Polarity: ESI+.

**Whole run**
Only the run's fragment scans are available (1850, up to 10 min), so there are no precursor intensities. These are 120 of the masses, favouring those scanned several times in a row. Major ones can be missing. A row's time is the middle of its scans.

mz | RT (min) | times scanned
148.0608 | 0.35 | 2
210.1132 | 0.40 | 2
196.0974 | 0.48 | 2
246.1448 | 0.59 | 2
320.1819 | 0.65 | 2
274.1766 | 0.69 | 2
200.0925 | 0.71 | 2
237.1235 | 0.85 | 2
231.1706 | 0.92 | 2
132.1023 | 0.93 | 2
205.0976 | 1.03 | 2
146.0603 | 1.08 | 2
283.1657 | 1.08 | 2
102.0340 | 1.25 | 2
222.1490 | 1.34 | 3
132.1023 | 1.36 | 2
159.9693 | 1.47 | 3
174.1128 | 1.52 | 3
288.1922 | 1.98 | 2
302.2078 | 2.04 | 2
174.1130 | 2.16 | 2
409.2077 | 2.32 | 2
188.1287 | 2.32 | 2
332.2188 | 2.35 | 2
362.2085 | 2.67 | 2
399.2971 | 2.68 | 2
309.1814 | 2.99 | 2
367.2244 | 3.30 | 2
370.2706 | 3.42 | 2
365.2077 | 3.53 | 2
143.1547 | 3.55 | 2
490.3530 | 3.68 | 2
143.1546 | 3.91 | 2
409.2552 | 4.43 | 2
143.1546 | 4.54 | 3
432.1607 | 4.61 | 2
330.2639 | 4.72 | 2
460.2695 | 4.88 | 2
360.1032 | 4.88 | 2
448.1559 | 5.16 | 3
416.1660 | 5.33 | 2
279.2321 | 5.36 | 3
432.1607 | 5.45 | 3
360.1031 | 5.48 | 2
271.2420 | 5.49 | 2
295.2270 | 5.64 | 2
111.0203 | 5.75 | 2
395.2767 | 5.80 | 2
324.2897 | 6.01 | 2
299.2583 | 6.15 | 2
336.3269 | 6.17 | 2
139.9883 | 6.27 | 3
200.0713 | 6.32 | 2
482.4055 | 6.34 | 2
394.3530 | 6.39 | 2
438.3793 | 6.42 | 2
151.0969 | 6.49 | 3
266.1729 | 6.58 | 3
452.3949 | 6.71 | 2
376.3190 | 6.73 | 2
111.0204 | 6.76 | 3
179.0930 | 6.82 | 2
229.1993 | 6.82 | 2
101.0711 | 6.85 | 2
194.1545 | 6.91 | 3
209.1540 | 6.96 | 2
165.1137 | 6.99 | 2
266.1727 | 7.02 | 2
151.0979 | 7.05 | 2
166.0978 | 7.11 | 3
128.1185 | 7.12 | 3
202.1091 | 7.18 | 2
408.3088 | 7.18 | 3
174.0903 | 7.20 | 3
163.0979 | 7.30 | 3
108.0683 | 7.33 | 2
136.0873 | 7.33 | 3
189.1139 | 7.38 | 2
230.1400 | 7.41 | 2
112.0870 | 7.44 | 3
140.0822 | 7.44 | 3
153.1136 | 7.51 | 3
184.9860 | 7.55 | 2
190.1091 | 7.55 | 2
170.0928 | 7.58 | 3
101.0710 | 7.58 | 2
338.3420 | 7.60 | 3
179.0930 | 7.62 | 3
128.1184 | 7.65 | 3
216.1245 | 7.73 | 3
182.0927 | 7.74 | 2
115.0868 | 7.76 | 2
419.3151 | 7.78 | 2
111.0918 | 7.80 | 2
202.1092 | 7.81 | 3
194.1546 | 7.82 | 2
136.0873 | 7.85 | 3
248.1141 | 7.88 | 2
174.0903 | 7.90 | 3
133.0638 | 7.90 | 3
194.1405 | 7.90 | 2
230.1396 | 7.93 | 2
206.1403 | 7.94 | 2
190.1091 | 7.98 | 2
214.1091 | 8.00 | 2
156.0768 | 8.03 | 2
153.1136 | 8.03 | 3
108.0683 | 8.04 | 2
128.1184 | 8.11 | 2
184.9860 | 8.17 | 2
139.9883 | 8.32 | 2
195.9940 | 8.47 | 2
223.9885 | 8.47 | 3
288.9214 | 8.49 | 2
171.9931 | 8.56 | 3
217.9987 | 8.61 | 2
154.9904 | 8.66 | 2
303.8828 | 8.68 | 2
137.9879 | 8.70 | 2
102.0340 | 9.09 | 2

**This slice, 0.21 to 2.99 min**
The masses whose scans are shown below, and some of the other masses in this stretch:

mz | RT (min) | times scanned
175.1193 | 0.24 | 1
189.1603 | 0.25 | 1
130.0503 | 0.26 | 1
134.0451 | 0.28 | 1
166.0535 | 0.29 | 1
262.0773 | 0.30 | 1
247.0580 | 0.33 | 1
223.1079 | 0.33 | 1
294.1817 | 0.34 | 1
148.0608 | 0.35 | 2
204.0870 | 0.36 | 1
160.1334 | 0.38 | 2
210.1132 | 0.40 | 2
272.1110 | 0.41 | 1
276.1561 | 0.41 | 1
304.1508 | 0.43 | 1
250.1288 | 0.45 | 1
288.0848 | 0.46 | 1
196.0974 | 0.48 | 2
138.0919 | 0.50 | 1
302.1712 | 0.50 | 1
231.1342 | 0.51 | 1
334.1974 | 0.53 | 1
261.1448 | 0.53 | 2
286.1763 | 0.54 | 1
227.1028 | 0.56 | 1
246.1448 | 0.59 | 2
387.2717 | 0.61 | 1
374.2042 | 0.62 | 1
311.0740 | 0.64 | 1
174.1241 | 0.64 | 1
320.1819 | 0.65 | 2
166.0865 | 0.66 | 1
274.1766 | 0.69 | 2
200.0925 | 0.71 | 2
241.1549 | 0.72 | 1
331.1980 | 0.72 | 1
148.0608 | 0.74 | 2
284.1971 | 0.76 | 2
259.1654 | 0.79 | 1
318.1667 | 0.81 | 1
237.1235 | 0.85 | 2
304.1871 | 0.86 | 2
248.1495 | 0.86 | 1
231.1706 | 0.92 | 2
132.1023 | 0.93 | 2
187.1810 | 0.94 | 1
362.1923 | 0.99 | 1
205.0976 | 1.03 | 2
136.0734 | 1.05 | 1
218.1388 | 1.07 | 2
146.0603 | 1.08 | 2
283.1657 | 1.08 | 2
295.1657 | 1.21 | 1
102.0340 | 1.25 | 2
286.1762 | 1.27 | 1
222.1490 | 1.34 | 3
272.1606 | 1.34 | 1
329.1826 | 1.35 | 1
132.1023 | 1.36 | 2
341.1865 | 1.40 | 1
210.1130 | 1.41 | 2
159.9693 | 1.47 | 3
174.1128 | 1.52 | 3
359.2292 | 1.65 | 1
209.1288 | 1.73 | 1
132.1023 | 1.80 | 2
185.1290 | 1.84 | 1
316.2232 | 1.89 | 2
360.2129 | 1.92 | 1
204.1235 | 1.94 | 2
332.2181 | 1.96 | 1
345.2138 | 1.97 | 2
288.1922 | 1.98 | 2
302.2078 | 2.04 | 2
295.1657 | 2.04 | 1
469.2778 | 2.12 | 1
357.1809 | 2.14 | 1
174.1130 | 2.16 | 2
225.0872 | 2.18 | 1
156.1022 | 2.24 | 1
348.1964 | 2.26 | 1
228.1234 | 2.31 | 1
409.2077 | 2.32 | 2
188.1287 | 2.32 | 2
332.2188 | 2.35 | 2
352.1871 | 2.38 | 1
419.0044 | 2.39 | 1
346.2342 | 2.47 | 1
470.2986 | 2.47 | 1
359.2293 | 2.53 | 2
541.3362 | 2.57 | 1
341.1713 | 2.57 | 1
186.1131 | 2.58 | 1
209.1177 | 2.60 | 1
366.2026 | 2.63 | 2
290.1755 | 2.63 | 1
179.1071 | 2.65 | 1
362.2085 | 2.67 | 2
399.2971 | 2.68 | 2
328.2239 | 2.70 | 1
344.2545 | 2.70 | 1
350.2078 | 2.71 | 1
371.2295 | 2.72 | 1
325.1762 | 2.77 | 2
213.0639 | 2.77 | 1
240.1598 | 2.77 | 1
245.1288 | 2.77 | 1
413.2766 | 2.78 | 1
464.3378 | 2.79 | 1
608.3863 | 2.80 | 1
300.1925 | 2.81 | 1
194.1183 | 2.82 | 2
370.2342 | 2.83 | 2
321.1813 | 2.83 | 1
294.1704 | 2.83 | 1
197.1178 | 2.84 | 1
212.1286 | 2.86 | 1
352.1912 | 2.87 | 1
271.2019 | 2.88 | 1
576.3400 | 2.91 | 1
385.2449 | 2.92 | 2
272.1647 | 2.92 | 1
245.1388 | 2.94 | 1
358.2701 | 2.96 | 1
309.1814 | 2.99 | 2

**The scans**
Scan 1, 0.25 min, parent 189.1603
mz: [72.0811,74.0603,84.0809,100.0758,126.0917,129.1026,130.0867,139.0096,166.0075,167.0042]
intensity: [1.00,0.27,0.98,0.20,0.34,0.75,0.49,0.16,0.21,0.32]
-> Composition C9H21N2O2+; not identified further. Confidence 0.94.
Fragment ions:
72.0811 C4H10N+
74.0603 C3H8NO+
84.0809 C5H10N+
100.0758 C5H10NO+
126.0917 C7H12NO+
129.1026 C6H13N2O+
130.0867 C6H12NO2+

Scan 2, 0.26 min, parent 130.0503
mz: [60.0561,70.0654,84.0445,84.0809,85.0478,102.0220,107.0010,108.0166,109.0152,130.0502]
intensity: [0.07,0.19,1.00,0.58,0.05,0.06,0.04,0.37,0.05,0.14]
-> Composition C5H8NO3+; not identified further. Confidence 0.98.
Fragment ions:
84.0445 C4H6NO+
130.0502 precursor

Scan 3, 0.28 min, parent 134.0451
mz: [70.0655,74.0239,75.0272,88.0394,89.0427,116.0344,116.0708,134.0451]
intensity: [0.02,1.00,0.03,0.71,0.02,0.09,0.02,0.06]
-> Composition C4H8NO4+; not identified further. Confidence 1.00.
Fragment ions:
74.0239 C2H4NO2+
88.0394 C3H6NO2+
116.0344 C4H6NO3+
134.0451 precursor

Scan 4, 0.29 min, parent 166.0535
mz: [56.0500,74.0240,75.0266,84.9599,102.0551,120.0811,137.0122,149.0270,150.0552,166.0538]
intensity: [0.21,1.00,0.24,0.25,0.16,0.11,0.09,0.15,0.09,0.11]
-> Level 3: C5H11NO3S | [M+H]+ | Methionine sulfoxide or isomer | CS(=O)CCC(N)C(=O)O.
Fragment ions:
56.0500 C3H6N+
74.0240 C2H4NO2+
102.0551 C4H8NO2+
149.0270 C5H9O3S+
166.0538 precursor

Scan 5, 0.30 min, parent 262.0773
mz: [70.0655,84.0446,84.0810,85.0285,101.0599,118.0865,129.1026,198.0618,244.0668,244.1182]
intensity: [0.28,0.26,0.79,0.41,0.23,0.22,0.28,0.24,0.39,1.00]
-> Precursor loses H2O to 244.0668, CH2O2 + H2O to 198.0618. No formula scored well. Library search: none.

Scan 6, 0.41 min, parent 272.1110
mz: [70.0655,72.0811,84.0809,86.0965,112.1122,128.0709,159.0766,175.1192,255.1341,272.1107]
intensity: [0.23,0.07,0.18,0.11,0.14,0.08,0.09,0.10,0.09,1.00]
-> Composition C10H19NNaO6+; not identified further. Another ion of the same compound would help confirm this. Confidence 0.92.
Fragment ions:
70.0655 C4H8N+
72.0811 C4H10N+
84.0809 C5H10N+
86.0965 C5H12N+
112.1122 C7H14N+
128.0709 C6H10NO2+
272.1107 precursor

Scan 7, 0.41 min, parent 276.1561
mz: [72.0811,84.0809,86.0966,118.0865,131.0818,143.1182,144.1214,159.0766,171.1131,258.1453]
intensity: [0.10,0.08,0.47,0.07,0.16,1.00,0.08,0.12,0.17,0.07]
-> C11H22N3O5+; most likely C11H21N3O5 as [M+H]+. No structure assigned. Confidence 0.98.
Fragment ions:
72.0811 C4H10N+
84.0809 C5H10N+
86.0966 C5H12N+
118.0865 C5H12NO2+
131.0818 C5H11N2O2+
143.1182 C7H15N2O+
159.0766 C6H11N2O3+
171.1131 C8H15N2O2+
258.1453 C11H20N3O4+
Structure candidates for C11H21N3O5 [M+H]+, most likely first:
Gly-Leu-Ser, CC(C)CC(NC(=O)CN)C(=O)NC(CO)C(=O)O 15%
none of these 85%

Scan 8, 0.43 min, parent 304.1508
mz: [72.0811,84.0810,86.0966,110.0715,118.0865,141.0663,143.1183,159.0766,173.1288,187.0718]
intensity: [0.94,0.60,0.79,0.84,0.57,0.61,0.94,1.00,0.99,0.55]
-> C12H22N3O6+; most likely C12H21N3O6 as [M+H]+. No structure assigned. Confidence 0.94.
Fragment ions:
72.0811 C4H10N+
84.0810 C5H10N+
86.0966 C5H12N+
110.0715 C5H8N3+
118.0865 C5H12NO2+
141.0663 C6H9N2O2+
143.1183 C7H15N2O+
159.0766 C6H11N2O3+
173.1288 C8H17N2O2+
187.0718 C7H11N2O4+

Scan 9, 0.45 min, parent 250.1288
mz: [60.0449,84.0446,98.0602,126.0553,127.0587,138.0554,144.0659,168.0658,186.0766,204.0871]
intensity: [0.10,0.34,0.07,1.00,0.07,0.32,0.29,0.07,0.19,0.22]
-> [M+H]+ of C10H19NO6, probably CCOC1OC(CO)C(O)C(O)C1NC(C)=O. Confidence 0.71. Class: Organooxygen compounds.
Fragment ions:
60.0449 C2H6NO+
84.0446 C4H6NO+
98.0602 C5H8NO+
126.0553 C6H8NO2+
138.0554 C7H8NO2+
144.0659 C6H10NO3+
168.0658 C8H10NO3+
186.0766 C8H12NO4+
204.0871 C8H14NO5+ HexNAc oxonium
Structure candidates for C10H19NO6 [M+H]+, most likely first:
CCOC1OC(CO)C(O)C(O)C1NC(C)=O 71%
none of these 29%

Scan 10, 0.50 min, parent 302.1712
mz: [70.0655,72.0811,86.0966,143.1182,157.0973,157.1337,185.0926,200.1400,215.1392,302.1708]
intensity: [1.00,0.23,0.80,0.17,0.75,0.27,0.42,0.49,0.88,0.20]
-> C13H24N3O5+; most likely C13H23N3O5 as [M+H]+. No structure assigned. Confidence 0.98.
Fragment ions:
70.0655 C4H8N+
72.0811 C4H10N+
86.0966 C5H12N+
143.1182 C7H15N2O+
157.0973 C7H13N2O2+
157.1337 C8H17N2O+
185.0926 C8H13N2O3+
200.1400 C9H18N3O2+
215.1392 C10H19N2O3+
302.1708 precursor
Structure candidates for C13H23N3O5 [M+H]+, most likely first:
Ser-Pro-Val, CC(C)C(NC(=O)C1CCCN1C(=O)C(N)CO)C(=O)O 9%
Pro-Ser-Val, CC(C)C(NC(=O)C(CO)NC(=O)C1CCCN1)C(=O)O 5%
none of these 86%

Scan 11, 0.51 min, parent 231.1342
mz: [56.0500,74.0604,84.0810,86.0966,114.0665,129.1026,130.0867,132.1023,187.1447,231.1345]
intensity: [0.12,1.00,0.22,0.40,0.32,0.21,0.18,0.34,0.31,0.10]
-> Composition C10H19N2O4+; not identified further. Confidence 0.99.
Fragment ions:
56.0500 C3H6N+
74.0604 C3H8NO+
84.0810 C5H10N+
86.0966 C5H12N+
129.1026 C6H13N2O+
130.0867 C6H12NO2+
132.1023 C6H14NO2+
187.1447 C9H19N2O2+
231.1345 precursor

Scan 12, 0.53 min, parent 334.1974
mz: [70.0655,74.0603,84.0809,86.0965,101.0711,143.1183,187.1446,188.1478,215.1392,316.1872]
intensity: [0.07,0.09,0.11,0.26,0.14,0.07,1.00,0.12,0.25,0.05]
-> C14H28N3O6+; most likely C14H27N3O6 as [M+H]+. No structure assigned. Confidence 0.97.
Fragment ions:
70.0655 C4H8N+
74.0603 C3H8NO+
84.0809 C5H10N+
86.0965 C5H12N+
101.0711 C4H9N2O+
143.1183 C7H15N2O+
187.1446 C9H19N2O2+
215.1392 C10H19N2O3+
316.1872 C14H26N3O5+
Structure candidates for C14H27N3O6 [M+H]+, most likely first:
Thr-Leu-Thr, CC(C)CC(NC(=O)C(N)C(C)O)C(=O)NC(C(=O)O)C(C)O 19%
Thr-Ile-Thr, CCC(C)C(NC(=O)C(N)C(C)O)C(=O)NC(C(=O)O)C(C)O 11%
none of these 70%

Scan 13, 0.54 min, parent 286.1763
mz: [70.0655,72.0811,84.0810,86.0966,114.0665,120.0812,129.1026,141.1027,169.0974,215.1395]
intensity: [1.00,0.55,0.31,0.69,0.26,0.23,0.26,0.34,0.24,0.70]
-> C13H24N3O4+; most likely C13H23N3O4 as [M+H]+. No structure assigned. Confidence 0.94.
Fragment ions:
70.0655 C4H8N+
72.0811 C4H10N+
84.0810 C5H10N+
86.0966 C5H12N+
114.0665 C4H8N3O+
120.0812 C8H10N+
129.1026 C6H13N2O+
141.1027 C7H13N2O+
169.0974 C8H13N2O2+
215.1395 C10H19N2O3+

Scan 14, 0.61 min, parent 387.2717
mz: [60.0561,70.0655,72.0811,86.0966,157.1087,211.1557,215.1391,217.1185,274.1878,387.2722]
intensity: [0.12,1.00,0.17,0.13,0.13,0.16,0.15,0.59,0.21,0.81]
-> C17H35N6O4+; most likely C17H34N6O4 as [M+H]+. No structure assigned. Confidence 0.97.
Fragment ions:
70.0655 C4H8N+
72.0811 C4H10N+
86.0966 C5H12N+
157.1087 C6H13N4O+
211.1557 C10H19N4O+
215.1391 C10H19N2O3+
217.1185 C9H17N2O4+
274.1878 C11H24N5O3+
387.2722 precursor

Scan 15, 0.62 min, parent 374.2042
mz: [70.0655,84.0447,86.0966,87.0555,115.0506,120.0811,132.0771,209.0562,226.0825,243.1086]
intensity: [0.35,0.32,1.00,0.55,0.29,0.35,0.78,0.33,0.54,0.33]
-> C15H28N5O6+; most likely C15H27N5O6 as [M+H]+. No structure assigned. Confidence 0.97. Class: Polypeptides.
Fragment ions:
70.0655 C4H8N+
84.0447 C4H6NO+
86.0966 C5H12N+
87.0555 C3H7N2O+
115.0506 C4H7N2O2+
120.0811 C8H10N+
132.0771 C4H10N3O2+
226.0825 C9H12N3O4+
243.1086 C9H15N4O4+
Structure candidates for C15H27N5O6 [M+H]+, most likely first:
Asn-Gln-Ile, CCC(C)C(NC(=O)C(CCC(N)=O)NC(=O)C(N)CC(N)=O)C(=O)O 9%
Asn-Gln-Leu, CC(C)CC(NC(=O)C(CCC(N)=O)NC(=O)C(N)CC(N)=O)C(=O)O 7%
none of these 84%

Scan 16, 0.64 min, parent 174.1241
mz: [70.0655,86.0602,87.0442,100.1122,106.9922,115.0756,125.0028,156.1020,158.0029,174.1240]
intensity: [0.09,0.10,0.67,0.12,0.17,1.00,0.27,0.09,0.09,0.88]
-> C7H16N3O2+; most likely C7H15N3O2 as [M+H]+. No structure assigned. Confidence 0.91.
Fragment ions:
70.0655 C4H8N+
86.0602 C4H8NO+
87.0442 C4H7O2+
100.1122 C6H14N+
115.0756 C6H11O2+
174.1240 precursor

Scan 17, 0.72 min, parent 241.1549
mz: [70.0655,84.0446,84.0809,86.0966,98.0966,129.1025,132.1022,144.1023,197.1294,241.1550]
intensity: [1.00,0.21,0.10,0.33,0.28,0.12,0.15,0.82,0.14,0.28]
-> C12H21N2O3+; most likely C12H20N2O3 as [M+H]+. No structure assigned. Confidence 0.95.
Fragment ions:
70.0655 C4H8N+
84.0446 C4H6NO+
84.0809 C5H10N+
86.0966 C5H12N+
98.0966 C6H12N+
129.1025 C6H13N2O+
132.1022 C6H14NO2+
144.1023 C7H14NO2+
197.1294 C10H17N2O2+
241.1550 precursor
Structure candidates for C12H20N2O3 [M+H]+, most likely first:
O=C(NC1(C(=O)O)CCCCC1)C1CCCN1 45%
1-(pyrrolidine-2-carbonyl)azepane-2-carboxylic acid, O=C(O)C1CCCCCN1C(=O)C1CCCN1 16%
none of these 39%

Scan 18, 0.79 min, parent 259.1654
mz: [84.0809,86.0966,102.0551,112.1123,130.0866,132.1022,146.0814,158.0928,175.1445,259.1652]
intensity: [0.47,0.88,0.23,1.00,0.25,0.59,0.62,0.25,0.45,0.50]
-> C12H23N2O4+; most likely C12H22N2O4 as [M+H]+. No structure assigned. Confidence 0.94. Class: Carboxylic acids and derivatives.
Fragment ions:
84.0809 C5H10N+
86.0966 C5H12N+
102.0551 C4H8NO2+
112.1123 C7H14N+
130.0866 C6H12NO2+
132.1022 C6H14NO2+
146.0814 C6H12NO3+
175.1445 C8H19N2O2+
259.1652 precursor

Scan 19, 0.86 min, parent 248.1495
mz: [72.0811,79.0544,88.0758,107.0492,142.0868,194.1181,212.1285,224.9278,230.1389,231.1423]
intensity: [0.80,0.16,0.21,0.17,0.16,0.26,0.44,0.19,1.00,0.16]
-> C11H22NO5+; most likely C11H21NO5 as [M+H]+. No structure assigned. Confidence 0.97.
Fragment ions:
72.0811 C4H10N+
79.0544 C6H7+
88.0758 C4H10NO+
107.0492 C7H7O+
142.0868 C7H12NO2+
194.1181 C11H16NO2+
212.1285 C11H18NO3+
230.1389 C11H20NO4+

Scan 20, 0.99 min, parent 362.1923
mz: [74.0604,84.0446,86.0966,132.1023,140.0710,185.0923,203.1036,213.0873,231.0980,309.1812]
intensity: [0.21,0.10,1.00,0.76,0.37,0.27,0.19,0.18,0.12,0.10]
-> C15H28N3O7+; most likely C15H27N3O7 as [M+H]+. No structure assigned. Confidence 0.98.
Fragment ions:
74.0604 C3H8NO+
84.0446 C4H6NO+
86.0966 C5H12N+
132.1023 C6H14NO2+
140.0710 C7H10NO2+
185.0923 C8H13N2O3+
203.1036 C8H15N2O4+
213.0873 C9H13N2O4+
231.0980 C9H15N2O5+
Structure candidates for C15H27N3O7 [M+H]+, most likely first:
Glu-Thr-Leu, CC(C)CC(NC(=O)C(NC(=O)C(N)CCC(=O)O)C(C)O)C(=O)O 7%
Glu-Thr-Ile, CCC(C)C(NC(=O)C(NC(=O)C(N)CCC(=O)O)C(C)O)C(=O)O 4%
none of these 89%

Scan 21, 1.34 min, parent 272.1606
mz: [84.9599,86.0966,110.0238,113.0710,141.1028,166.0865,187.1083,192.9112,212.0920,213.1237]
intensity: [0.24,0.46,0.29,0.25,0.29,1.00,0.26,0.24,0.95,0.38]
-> C12H22N3O4+; most likely C12H21N3O4 as [M+H]+. No structure assigned. Confidence 0.85. Class: Carboxylic acids and derivatives.
Fragment ions:
86.0966 C5H12N+
110.0238 C5H4NO2+
113.0710 C5H9N2O+
141.1028 C7H13N2O+
166.0865 C9H12NO2+
187.1083 C8H15N2O3+
212.0920 C10H14NO4+
213.1237 C10H17N2O3+

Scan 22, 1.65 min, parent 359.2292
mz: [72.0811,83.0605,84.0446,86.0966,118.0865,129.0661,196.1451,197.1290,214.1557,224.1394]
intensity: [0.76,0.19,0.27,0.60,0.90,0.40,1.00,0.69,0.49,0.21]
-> C16H31N4O5+; most likely C16H30N4O5 as [M+H]+. No structure assigned. Confidence 0.97.
Fragment ions:
72.0811 C4H10N+
83.0605 C4H7N2+
84.0446 C4H6NO+
86.0966 C5H12N+
118.0865 C5H12NO2+
129.0661 C5H9N2O2+
196.1451 C10H18N3O+
197.1290 C10H17N2O2+
214.1557 C10H20N3O2+
224.1394 C11H18N3O2+
Structure candidates for C16H30N4O5 [M+H]+, most likely first:
Gln-Leu-Val, CC(C)CC(NC(=O)C(N)CCC(N)=O)C(=O)NC(C(=O)O)C(C)C 12%
Gln-Ile-Val, CCC(C)C(NC(=O)C(N)CCC(N)=O)C(=O)NC(C(=O)O)C(C)C 8%
none of these 80%

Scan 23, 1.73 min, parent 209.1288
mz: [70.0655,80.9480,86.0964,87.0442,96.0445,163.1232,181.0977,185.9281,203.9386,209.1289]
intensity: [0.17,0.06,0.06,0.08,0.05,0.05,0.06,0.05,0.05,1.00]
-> Tentative composition C11H17N2O2+. Confidence 0.87.
Fragment ions:
70.0655 C4H8N+
86.0964 C5H12N+
87.0442 C4H7O2+
96.0445 C5H6NO+
163.1232 C10H15N2+
181.0977 C9H13N2O2+
209.1289 precursor

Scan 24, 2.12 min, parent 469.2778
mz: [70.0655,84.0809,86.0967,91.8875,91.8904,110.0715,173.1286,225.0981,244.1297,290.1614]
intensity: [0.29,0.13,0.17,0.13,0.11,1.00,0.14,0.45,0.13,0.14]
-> Tentative composition C21H37N6O6+. The call may need more than this one scan. Confidence 0.65.
Fragment ions:
70.0655 C4H8N+
84.0809 C5H10N+
86.0967 C5H12N+
110.0715 C5H8N3+
173.1286 C8H17N2O2+
225.0981 C9H13N4O3+
244.1297 C10H18N3O4+
290.1614 C14H20N5O2+
Structure candidates for C21H36N6O6 [M+H]+, most likely first:
CC(NC(=O)C1CCCN1)C(=O)NCC(=O)N1CCCC1C(=O)NC(CCCCN)C(=O)O (in silico) 12%
none of these 88%

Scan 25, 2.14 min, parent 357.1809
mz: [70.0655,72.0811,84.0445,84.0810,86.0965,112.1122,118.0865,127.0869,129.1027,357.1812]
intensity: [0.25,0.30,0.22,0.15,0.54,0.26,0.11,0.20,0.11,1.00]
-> Formula candidates: C20H25N2O4+, score 0.78. The first would be C20H24N2O4 as [M+H]+. If C20H25N2O4+: assigned ions: 129.1027 C6H13N2O+, 127.0869 C6H11N2O+, 118.0865 C5H12NO2+, 112.1122 C7H14N+, 86.0965 C5H12N+, 84.0810 C5H10N+, 84.0445 C4H6NO+, 72.0811 C4H10N+, 70.0655 C4H8N+. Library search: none.

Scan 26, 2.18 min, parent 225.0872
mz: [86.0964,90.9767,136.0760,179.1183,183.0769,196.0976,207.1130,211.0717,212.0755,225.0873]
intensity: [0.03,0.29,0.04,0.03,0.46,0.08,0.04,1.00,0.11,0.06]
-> C10H13N2O4+; most likely C10H12N2O4 as [M+H]+. No structure assigned. Confidence 0.95.
Fragment ions:
183.0769 C8H11N2O3+
211.0717 C9H11N2O4+
225.0873 precursor

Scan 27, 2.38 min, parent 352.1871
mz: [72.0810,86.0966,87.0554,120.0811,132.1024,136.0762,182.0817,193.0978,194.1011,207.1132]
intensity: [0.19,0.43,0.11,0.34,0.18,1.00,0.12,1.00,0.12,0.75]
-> C17H26N3O5+; most likely C17H25N3O5 as [M+H]+. No structure assigned. Confidence 0.97.
Fragment ions:
72.0810 C4H10N+
86.0966 C5H12N+
87.0554 C3H7N2O+
120.0811 C8H10N+
132.1024 C6H14NO2+
136.0762 C8H10NO+
182.0817 C9H12NO3+
193.0978 C10H13N2O2+
207.1132 C11H15N2O2+

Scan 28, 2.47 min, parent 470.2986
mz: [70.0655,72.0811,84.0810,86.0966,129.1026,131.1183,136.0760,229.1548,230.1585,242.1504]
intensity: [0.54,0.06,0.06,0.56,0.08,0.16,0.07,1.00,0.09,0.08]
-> Tentatively CCC(C)C(NC(=O)C1CCCN1C(=O)C(CCC(N)=O)NC(=O)C(N)CC(C)C)C(=O)O or a related isomer (C22H39N5O6, [M+H]+). Confidence 0.52.
Fragment ions:
70.0655 C4H8N+
72.0811 C4H10N+
84.0810 C5H10N+
86.0966 C5H12N+
129.1026 C6H13N2O+
131.1183 C6H15N2O+
136.0760 C8H10NO+
229.1548 C11H21N2O3+
242.1504 C11H20N3O3+

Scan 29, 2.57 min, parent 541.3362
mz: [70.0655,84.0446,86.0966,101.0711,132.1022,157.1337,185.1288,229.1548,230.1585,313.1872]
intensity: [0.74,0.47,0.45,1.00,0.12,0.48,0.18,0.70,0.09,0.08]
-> C25H45N6O7+; most likely C25H44N6O7 as [M+H]+. No structure assigned. Confidence 0.95.
Fragment ions:
70.0655 C4H8N+
84.0446 C4H6NO+
86.0966 C5H12N+
101.0711 C4H9N2O+
132.1022 C6H14NO2+
157.1337 C8H17N2O+
185.1288 C9H17N2O2+
229.1548 C11H21N2O3+
313.1872 C14H25N4O4+

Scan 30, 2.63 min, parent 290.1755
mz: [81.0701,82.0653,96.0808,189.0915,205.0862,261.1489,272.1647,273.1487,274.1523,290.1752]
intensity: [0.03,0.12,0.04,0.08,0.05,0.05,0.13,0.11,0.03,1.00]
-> Level 3: C17H23NO3 | [M+H]+ | COc1cc2c(cc1OC)C(=O)C(CC1CCNCC1)C2 or isomer.
Fragment ions:
82.0653 C5H8N+
96.0808 C6H10N+
189.0915 C12H13O2+
205.0862 C12H13O3+
261.1489 C16H21O3+
272.1647 C17H22NO2+
273.1487 C17H21O3+
290.1752 precursor

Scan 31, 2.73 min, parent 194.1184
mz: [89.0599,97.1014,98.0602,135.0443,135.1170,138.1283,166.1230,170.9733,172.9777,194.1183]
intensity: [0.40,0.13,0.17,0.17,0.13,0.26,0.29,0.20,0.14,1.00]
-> Composition C11H16NO2+; not identified further. Confidence 0.92.
Fragment ions:
97.1014 C7H13+
98.0602 C5H8NO+
135.0443 C8H7O2+
135.1170 C10H15+
138.1283 C9H16N+
166.1230 C10H16NO+
194.1183 precursor

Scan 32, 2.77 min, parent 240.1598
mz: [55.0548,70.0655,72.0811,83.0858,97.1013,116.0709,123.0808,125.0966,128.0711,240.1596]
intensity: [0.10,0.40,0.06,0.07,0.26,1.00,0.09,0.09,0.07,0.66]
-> Composition C13H22NO3+; not identified further. Confidence 1.00. Class: Carboxylic acids and derivatives.
Fragment ions:
55.0548 C4H7+
70.0655 C4H8N+
72.0811 C4H10N+
83.0858 C6H11+
97.1013 C7H13+
116.0709 C5H10NO2+
123.0808 C8H11O+
125.0966 C8H13O+
128.0711 C6H10NO2+
240.1596 precursor

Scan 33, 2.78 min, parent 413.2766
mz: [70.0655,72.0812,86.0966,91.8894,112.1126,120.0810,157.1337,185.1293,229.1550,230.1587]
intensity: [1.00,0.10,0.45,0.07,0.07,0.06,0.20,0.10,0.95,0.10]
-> C20H37N4O5+; most likely C20H36N4O5 as [M+H]+. No structure assigned. Confidence 0.99. Class: Polypeptides.
Fragment ions:
70.0655 C4H8N+
72.0812 C4H10N+
86.0966 C5H12N+
112.1126 C7H14N+
120.0810 C8H10N+
157.1337 C8H17N2O+
185.1293 C9H17N2O2+
229.1550 C11H21N2O3+

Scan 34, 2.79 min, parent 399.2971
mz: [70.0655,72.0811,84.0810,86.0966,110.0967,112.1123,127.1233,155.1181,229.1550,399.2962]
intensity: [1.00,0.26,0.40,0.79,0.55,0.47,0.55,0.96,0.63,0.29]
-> Tentative composition C20H39N4O4+. Confidence 0.70.
Fragment ions:
70.0655 C4H8N+
72.0811 C4H10N+
84.0810 C5H10N+
86.0966 C5H12N+
110.0967 C7H12N+
112.1123 C7H14N+
127.1233 C7H15N2+
155.1181 C8H15N2O+
229.1550 C11H21N2O3+
399.2962 precursor

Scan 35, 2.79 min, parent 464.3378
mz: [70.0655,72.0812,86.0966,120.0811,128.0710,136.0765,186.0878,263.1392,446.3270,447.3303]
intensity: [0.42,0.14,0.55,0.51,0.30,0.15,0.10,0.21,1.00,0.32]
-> C27H46NO5+; most likely C27H45NO5 as [M+H]+. No structure assigned. Confidence 0.82.
Fragment ions:
70.0655 C4H8N+
72.0812 C4H10N+
86.0966 C5H12N+
120.0811 C8H10N+
128.0710 C6H10NO2+
136.0765 C8H10NO+
446.3270 C27H44NO4+
Structure candidates for C27H45NO5 [M+H]+, most likely first:
CC1CCC2N(C1)CC1C(C(O)CC3(O)C1CC1C3CC(O)C3CC(O)CCC31C)C2(C)O 18%
none of these 82%

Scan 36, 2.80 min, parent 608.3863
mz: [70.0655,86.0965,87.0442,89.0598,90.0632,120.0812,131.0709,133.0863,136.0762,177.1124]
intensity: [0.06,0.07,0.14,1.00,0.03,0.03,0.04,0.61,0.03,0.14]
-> Composition C26H58NO14+; not identified further. Confidence 0.99.
Fragment ions:
87.0442 C4H7O2+
89.0598 C4H9O2+
131.0709 C6H11O3+
133.0863 C6H13O3+
177.1124 C8H17O4+

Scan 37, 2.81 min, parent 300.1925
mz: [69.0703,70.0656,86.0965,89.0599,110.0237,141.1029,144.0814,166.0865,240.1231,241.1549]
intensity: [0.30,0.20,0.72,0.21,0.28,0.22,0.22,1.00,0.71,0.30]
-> Fragments with one fitting formula: 141.1029 C7H13N2O+, 110.0237 C5H4NO2+, 89.0599 C4H9O2+, 86.0965 C5H12N+, 70.0656 C4H8N+, 69.0703 C5H9+. Formula candidates: C14H26N3O4+, score 0.16. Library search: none.

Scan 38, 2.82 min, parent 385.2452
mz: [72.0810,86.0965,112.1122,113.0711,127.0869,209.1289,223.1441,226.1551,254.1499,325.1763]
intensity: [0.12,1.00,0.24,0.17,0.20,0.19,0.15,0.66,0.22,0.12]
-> C18H33N4O5+; most likely C18H32N4O5 as [M+H]+. No structure assigned. Confidence 0.72.
Fragment ions:
72.0810 C4H10N+
86.0965 C5H12N+
112.1122 C7H14N+
113.0711 C5H9N2O+
127.0869 C6H11N2O+
209.1289 C11H17N2O2+
223.1441 C12H19N2O2+
226.1551 C11H20N3O2+
254.1499 C12H20N3O3+
325.1763 C16H25N2O5+

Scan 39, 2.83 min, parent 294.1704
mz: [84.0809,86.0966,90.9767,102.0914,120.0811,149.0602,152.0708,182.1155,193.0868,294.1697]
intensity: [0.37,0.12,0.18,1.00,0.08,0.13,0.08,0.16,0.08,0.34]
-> Composition C16H24NO4+; not identified further. Confidence 0.99.
Fragment ions:
84.0809 C5H10N+
86.0966 C5H12N+
102.0914 C5H12NO+
120.0811 C8H10N+
149.0602 C9H9O2+
152.0708 C8H10NO2+
193.0868 C11H13O3+
294.1697 precursor

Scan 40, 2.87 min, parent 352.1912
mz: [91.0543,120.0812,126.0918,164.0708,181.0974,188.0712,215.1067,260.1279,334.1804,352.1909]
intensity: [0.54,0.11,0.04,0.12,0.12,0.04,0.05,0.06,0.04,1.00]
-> Composition C22H26NO3+; not identified further. Confidence 1.00.
Fragment ions:
91.0543 C7H7+
120.0812 C8H10N+
126.0918 C7H12NO+
164.0708 C9H10NO2+
188.0712 C11H10NO2+
215.1067 C14H15O2+
260.1279 C15H18NO3+
334.1804 C22H24NO2+
352.1909 precursor

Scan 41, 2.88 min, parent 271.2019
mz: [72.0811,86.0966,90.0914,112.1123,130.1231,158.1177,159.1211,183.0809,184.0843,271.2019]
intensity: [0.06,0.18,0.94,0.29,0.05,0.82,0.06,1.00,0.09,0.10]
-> Fragments with one fitting formula: 158.1177 C8H16NO2+, 112.1123 C7H14N+, 90.0914 C4H12NO+, 86.0966 C5H12N+, 72.0811 C4H10N+. No formula scored well. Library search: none.

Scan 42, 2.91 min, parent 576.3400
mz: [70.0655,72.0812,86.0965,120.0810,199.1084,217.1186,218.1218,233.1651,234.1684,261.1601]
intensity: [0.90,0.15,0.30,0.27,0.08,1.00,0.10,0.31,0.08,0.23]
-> Composition C29H46N5O7+; not identified further. Confidence 0.99.
Fragment ions:
70.0655 C4H8N+
72.0812 C4H10N+
86.0965 C5H12N+
120.0810 C8H10N+
199.1084 C9H15N2O3+
217.1186 C9H17N2O4+
233.1651 C14H21N2O+
261.1601 C15H21N2O2+

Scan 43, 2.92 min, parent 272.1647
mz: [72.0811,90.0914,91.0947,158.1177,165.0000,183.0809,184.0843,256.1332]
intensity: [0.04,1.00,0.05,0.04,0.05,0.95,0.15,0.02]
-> C17H22NO2+; most likely C17H21NO2 as [M+H]+. No structure assigned. Confidence 0.95.
Fragment ions:
72.0811 C4H10N+
90.0914 C4H12NO+
183.0809 C13H11O+
Structure candidates for C17H21NO2 [M+H]+, most likely first:
CN(C)CCOC(c1ccccc1)c1ccccc1O (in silico) 17%
none of these 83%

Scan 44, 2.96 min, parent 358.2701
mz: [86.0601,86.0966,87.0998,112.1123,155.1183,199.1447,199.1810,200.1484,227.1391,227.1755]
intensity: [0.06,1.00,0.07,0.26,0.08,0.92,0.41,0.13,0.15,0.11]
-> C18H36N3O4+; most likely C18H35N3O4 as [M+H]+. No structure assigned. Confidence 0.98.
Fragment ions:
86.0601 C4H8NO+
86.0966 C5H12N+
112.1123 C7H14N+
155.1183 C8H15N2O+
199.1447 C10H19N2O2+
199.1810 C11H23N2O+
227.1391 C11H19N2O3+
227.1755 C12H23N2O2+
Structure candidates for C18H35N3O4 [M+H]+, most likely first:
Leu-leu-leu, CC(C)CC(N)C(=O)NC(CC(C)C)C(=O)NC(CC(C)C)C(=O)O 13%
none of these 87%

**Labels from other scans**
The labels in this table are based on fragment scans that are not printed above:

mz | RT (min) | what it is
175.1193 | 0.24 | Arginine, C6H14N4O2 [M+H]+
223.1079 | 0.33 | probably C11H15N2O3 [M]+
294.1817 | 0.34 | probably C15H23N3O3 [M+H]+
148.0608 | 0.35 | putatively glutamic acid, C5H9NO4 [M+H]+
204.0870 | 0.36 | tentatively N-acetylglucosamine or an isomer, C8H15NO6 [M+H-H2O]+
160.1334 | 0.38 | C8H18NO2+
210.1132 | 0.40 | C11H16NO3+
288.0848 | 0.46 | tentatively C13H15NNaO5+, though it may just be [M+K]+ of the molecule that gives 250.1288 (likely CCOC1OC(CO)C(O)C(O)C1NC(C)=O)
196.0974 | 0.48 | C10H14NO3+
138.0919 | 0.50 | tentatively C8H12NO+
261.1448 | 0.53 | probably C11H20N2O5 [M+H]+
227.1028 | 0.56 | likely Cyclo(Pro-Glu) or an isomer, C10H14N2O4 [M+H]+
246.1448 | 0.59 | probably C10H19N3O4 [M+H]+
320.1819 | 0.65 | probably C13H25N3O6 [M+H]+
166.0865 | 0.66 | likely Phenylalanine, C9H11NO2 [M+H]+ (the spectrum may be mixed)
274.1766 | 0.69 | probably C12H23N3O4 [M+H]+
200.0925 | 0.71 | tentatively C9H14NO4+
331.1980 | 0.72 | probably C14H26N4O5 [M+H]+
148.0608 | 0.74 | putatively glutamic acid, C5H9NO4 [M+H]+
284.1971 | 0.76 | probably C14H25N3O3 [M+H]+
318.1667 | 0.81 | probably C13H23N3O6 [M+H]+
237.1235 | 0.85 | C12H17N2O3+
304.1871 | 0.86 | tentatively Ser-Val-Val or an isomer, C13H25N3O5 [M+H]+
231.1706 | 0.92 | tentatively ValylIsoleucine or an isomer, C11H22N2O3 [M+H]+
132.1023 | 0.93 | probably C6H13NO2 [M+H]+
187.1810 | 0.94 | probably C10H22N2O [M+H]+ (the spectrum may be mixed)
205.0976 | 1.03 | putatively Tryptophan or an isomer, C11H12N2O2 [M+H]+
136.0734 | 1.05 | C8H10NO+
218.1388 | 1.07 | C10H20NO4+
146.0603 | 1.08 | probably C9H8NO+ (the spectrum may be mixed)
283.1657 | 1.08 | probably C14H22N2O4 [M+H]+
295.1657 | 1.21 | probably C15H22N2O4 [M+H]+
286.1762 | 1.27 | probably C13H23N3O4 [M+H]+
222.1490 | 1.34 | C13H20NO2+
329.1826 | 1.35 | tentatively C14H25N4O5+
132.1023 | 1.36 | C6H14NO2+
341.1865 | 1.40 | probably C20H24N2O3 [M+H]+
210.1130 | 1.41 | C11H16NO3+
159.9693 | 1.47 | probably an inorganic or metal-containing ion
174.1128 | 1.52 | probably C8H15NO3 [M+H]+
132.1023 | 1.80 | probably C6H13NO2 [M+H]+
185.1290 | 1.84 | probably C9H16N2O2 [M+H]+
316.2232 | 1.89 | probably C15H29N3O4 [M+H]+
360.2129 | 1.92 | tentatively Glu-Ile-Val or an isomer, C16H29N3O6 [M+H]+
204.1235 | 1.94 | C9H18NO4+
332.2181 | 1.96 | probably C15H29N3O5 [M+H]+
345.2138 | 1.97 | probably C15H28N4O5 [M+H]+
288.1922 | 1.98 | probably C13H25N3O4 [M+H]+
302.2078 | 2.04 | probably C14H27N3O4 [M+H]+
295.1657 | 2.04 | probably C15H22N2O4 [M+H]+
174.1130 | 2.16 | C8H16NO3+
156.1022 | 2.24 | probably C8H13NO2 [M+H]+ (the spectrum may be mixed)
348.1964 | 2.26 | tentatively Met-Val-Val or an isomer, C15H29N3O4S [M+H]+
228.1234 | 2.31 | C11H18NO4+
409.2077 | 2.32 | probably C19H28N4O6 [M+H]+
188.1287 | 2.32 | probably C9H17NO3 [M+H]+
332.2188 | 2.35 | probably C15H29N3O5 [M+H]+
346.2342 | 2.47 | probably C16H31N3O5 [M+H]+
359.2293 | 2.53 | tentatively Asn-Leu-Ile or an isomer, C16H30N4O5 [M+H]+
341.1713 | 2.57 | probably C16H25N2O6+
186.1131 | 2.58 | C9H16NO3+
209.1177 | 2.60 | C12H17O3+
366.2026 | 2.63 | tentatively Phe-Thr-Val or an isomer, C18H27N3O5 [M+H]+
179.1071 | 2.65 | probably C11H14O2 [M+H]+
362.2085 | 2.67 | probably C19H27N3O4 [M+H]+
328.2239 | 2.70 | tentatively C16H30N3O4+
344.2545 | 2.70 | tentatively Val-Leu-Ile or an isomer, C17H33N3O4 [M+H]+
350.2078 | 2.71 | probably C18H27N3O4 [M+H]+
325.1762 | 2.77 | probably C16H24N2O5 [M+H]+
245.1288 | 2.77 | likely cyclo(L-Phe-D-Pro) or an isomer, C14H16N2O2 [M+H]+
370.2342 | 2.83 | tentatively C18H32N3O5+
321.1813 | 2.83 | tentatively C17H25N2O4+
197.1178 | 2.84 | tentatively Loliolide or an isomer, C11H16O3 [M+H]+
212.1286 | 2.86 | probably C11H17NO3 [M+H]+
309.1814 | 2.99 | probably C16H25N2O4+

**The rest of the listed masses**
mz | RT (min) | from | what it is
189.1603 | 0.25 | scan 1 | C9H21N2O2+
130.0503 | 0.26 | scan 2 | C5H8NO3+
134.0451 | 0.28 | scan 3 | C4H8NO4+
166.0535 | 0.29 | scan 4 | tentatively Methionine sulfoxide or an isomer, C5H11NO3S [M+H]+
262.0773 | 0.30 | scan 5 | unknown
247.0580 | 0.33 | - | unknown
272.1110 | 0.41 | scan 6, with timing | probably [M+Na]+ of the molecule that gives 250.1288 (likely CCOC1OC(CO)C(O)C(O)C1NC(C)=O)
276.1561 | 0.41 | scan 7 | probably C11H21N3O5 [M+H]+
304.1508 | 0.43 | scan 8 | probably C12H21N3O6 [M+H]+
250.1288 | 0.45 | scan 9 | likely CCOC1OC(CO)C(O)C(O)C1NC(C)=O, C10H19NO6 [M+H]+
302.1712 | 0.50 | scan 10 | probably C13H23N3O5 [M+H]+
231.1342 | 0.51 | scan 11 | C10H19N2O4+
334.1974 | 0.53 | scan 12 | probably C14H27N3O6 [M+H]+
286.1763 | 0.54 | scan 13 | probably C13H23N3O4 [M+H]+
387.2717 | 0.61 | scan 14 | probably C17H34N6O4 [M+H]+
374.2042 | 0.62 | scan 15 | probably C15H27N5O6 [M+H]+
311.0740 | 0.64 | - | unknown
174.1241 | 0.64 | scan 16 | probably C7H15N3O2 [M+H]+
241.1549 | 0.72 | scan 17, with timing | probably [M+H-H2O]+ of the molecule that gives 259.1654 (C12H22N2O4)
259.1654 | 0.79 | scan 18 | probably C12H22N2O4 [M+H]+
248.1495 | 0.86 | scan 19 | probably C11H21NO5 [M+H]+
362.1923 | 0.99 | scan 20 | probably C15H27N3O7 [M+H]+
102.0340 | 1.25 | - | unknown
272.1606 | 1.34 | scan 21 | probably C12H21N3O4 [M+H]+
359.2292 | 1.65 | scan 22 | probably C16H30N4O5 [M+H]+
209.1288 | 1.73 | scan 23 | tentatively C11H17N2O2+
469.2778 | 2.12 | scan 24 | tentatively C21H37N6O6+
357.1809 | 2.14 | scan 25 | unknown
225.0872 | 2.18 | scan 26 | probably C10H12N2O4 [M+H]+
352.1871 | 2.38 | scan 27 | probably C17H25N3O5 [M+H]+
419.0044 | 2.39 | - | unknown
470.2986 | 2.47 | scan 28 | tentatively CCC(C)C(NC(=O)C1CCCN1C(=O)C(CCC(N)=O)NC(=O)C(N)CC(C)C)C(=O)O or an isomer, C22H39N5O6 [M+H]+
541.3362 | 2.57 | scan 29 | probably C25H44N6O7 [M+H]+
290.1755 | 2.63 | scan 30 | tentatively COc1cc2c(cc1OC)C(=O)C(CC1CCNCC1)C2 or an isomer, C17H23NO3 [M+H]+
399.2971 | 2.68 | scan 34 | tentatively C20H39N4O4+
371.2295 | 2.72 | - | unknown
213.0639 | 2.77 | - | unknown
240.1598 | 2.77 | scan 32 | C13H22NO3+
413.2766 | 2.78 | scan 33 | probably C20H36N4O5 [M+H]+
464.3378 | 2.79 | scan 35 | probably C27H45NO5 [M+H]+
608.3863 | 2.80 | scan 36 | C26H58NO14+
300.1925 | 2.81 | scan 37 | unknown
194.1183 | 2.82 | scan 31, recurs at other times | C11H16NO2+ (perhaps background, or a peak's tail)
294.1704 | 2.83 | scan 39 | C16H24NO4+
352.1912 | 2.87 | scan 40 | C22H26NO3+
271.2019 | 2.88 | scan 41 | unknown
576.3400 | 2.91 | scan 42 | C29H46N5O7+
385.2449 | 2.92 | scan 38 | probably C18H32N4O5 [M+H]+
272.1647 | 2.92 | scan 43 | probably C17H21NO2 [M+H]+
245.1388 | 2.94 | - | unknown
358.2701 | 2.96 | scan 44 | probably C18H35N3O4 [M+H]+

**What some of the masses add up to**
- At 0.45 min, 2 masses probably come from one molecule, likely CCOC1OC(CO)C(O)C(O)C1NC(C)=O (C10H19NO6): 250.1288 [M+H]+ and 272.1110 [M+Na]+.
- At 0.79 min, 2 masses probably come from one molecule, C12H22N2O4: 259.1654 [M+H]+ and 241.1549 [M+H-H2O]+.